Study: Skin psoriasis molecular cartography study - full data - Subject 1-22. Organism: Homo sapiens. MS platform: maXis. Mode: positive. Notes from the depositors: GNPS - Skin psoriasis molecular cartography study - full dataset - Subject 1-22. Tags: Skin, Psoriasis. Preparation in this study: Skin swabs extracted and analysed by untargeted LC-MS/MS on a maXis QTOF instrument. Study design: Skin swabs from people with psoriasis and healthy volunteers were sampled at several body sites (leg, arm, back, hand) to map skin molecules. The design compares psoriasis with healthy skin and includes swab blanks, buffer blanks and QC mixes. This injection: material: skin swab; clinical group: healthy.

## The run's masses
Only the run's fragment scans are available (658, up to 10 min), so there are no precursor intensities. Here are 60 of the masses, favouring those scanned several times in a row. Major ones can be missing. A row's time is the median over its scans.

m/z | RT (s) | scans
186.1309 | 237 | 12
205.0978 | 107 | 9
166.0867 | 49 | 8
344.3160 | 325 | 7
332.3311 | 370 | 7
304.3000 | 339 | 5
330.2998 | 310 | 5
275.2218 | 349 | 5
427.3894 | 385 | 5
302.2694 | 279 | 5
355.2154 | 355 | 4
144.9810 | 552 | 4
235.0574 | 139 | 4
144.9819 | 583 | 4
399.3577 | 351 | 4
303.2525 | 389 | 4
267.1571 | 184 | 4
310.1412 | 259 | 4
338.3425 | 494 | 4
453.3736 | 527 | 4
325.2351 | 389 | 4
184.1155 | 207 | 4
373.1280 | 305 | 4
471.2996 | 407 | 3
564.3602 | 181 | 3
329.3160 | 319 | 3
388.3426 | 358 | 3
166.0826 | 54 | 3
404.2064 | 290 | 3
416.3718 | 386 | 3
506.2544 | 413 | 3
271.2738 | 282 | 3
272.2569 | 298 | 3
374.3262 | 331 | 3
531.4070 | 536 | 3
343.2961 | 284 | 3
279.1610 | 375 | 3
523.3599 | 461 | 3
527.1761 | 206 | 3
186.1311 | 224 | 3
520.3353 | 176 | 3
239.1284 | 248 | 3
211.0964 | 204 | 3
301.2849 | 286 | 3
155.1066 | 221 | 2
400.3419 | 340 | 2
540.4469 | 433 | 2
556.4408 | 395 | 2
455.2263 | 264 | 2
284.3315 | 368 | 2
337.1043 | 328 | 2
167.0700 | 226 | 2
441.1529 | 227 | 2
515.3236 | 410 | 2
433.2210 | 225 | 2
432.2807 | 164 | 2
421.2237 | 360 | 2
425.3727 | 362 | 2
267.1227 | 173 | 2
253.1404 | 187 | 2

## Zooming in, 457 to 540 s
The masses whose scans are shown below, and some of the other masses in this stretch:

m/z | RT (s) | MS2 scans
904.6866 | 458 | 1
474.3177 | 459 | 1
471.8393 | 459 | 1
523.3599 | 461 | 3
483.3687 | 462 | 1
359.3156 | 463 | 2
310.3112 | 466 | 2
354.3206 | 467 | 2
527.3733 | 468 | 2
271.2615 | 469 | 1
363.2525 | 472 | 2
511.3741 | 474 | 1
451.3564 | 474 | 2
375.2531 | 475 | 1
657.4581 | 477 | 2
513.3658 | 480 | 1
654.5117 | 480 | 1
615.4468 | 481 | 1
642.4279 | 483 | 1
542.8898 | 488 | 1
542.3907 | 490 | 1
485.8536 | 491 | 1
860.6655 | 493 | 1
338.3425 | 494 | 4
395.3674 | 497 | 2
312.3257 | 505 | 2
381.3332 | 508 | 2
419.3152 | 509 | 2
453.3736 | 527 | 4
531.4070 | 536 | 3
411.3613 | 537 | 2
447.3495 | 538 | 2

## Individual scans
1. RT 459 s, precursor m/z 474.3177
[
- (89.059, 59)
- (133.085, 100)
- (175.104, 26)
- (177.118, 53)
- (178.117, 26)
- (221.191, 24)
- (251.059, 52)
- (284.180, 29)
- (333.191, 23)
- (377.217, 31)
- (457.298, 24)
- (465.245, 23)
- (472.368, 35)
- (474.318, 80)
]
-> Small ions: 89.059 C4H9O2+. Commonly read as 89.059 (polyethylene glycol unit), though other structures fit.

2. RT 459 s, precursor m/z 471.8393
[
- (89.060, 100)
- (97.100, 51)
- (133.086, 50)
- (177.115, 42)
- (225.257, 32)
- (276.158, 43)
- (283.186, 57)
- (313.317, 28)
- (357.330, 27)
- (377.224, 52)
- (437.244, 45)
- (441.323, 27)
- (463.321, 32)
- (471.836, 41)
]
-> Small ions: 133.086 C6H13O3+, 97.100 C7H13+, 89.060 C4H9O2+. Commonly read as 133.086 (polyethylene glycol unit), 89.060 (polyethylene glycol unit), though other structures fit.

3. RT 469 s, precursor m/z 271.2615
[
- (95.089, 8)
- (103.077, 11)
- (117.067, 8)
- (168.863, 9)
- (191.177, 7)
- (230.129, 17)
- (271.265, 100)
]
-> Ion formula probably C17H35O2+. This scan alone may not settle the call.

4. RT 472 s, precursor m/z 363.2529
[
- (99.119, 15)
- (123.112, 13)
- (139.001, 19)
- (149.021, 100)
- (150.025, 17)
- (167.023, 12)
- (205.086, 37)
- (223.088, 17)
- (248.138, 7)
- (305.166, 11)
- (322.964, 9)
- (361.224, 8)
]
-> Ion formula probably C22H35O4+. Much of the strong signal is not assigned to this ion.

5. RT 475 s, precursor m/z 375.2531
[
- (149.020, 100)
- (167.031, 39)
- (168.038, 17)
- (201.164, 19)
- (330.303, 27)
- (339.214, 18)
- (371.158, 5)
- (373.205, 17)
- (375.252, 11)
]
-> Ion formula probably C23H35O4+. Much of the strong signal is not assigned to this ion.

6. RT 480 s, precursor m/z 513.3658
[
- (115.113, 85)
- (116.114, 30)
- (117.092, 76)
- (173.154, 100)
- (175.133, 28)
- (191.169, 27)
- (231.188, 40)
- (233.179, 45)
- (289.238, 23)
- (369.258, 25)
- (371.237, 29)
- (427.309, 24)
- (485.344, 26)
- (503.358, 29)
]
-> Small ions: 117.092 C6H13O2+.

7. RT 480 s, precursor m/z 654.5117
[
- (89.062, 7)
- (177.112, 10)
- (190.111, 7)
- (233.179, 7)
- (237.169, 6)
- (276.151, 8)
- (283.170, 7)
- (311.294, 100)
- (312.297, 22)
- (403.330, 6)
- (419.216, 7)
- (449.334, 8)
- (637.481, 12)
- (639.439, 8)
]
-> C34H72NO10+; most likely C34H68O10 as [M+NH4]+. No structure assigned.
Peak assignments:
  237.169 = C11H25O5+
  283.170 = C19H23O2+
  311.294 = C20H39O2+
Candidates for C34H68O10 [M+NH4]+, with the chance of each:
  CCCCCCCCCCCCCCCCCC(=O)OCCOCCOCCOCCOCCOCCOCCOCCO (0.44)
  not listed (0.56)

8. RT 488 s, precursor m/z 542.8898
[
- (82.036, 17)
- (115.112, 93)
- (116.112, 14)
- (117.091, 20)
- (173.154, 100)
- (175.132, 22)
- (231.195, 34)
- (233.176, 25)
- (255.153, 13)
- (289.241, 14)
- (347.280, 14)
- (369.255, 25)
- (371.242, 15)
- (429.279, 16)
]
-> Small ions: 115.112 C7H15O+.

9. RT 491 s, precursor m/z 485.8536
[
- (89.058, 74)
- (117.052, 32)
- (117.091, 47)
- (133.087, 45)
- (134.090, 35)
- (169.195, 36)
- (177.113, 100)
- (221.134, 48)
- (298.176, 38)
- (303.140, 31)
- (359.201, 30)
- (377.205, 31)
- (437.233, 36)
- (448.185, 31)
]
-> Small ions: 169.195 C12H25+, 133.087 C6H13O3+, 89.058 C4H9O2+. Commonly read as 133.087 (polyethylene glycol unit), 89.058 (polyethylene glycol unit), though other structures fit.

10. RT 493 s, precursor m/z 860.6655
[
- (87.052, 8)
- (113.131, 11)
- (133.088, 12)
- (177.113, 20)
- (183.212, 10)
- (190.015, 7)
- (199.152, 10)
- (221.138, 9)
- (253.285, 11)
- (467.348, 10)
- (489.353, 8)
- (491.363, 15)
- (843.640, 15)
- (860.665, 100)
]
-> Precursor loses NH3 to 843.640. Small ions: 113.131 C8H17+.

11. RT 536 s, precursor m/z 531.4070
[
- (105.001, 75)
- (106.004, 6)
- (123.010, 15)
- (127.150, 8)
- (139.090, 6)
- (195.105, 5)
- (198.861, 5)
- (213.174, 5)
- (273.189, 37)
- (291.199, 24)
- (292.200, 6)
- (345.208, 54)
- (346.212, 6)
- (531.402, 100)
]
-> C30H58O5S, [M+H]+: CCCCCCCCCCCCOC(=O)CCSCCC(=O)OCCCCCCC(O)CCCCC or an isomer (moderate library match). Branching and double-bond position are not determined by this spectrum. Compound class: Carboxylic acids and derivatives.
Peak assignments:
  105.001 = C3H5O2S+
  123.010 = C3H7O3S+
  273.189 = C15H29O2S+
  291.199 = C15H31O3S+
  345.208 = C18H33O4S+
  531.402 = C30H59O5S+ (precursor)

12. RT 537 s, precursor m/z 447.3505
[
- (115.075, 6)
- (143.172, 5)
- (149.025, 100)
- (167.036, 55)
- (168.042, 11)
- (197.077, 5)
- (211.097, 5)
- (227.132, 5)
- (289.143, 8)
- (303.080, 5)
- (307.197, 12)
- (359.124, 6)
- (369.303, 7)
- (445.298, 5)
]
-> Ion formula probably C28H47O4+. This scan alone may not settle the call. Much of the strong signal is not assigned to this ion.

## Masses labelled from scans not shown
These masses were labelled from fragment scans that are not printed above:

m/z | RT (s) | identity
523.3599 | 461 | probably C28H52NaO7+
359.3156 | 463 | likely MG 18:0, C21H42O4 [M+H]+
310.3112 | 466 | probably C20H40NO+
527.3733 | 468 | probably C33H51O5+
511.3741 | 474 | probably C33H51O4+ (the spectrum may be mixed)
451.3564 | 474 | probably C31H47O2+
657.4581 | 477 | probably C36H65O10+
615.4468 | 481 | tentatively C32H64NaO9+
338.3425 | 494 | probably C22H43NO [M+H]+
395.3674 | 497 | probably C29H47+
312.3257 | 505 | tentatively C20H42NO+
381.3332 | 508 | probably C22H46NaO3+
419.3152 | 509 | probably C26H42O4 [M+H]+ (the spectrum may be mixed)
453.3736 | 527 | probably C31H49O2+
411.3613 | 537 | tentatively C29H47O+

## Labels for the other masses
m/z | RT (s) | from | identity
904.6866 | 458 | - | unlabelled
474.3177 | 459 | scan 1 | unlabelled
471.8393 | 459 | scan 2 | unlabelled
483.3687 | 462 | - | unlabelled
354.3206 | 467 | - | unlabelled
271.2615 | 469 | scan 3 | tentatively C17H35O2+
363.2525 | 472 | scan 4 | tentatively C22H35O4+ (the spectrum may be mixed)
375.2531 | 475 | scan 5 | tentatively C23H35O4+ (the spectrum may be mixed)
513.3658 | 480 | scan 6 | unlabelled
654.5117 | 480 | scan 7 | probably C34H68O10 [M+NH4]+
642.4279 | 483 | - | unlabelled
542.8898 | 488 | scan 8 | unlabelled
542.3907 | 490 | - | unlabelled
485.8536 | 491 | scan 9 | unlabelled
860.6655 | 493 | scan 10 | unlabelled
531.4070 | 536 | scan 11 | tentatively CCCCCCCCCCCCOC(=O)CCSCCC(=O)OCCCCCCC(O)CCCCC or an isomer, C30H58O5S [M+H]+, usually a lab contaminant
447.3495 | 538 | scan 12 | tentatively C28H47O4+ (the spectrum may be mixed)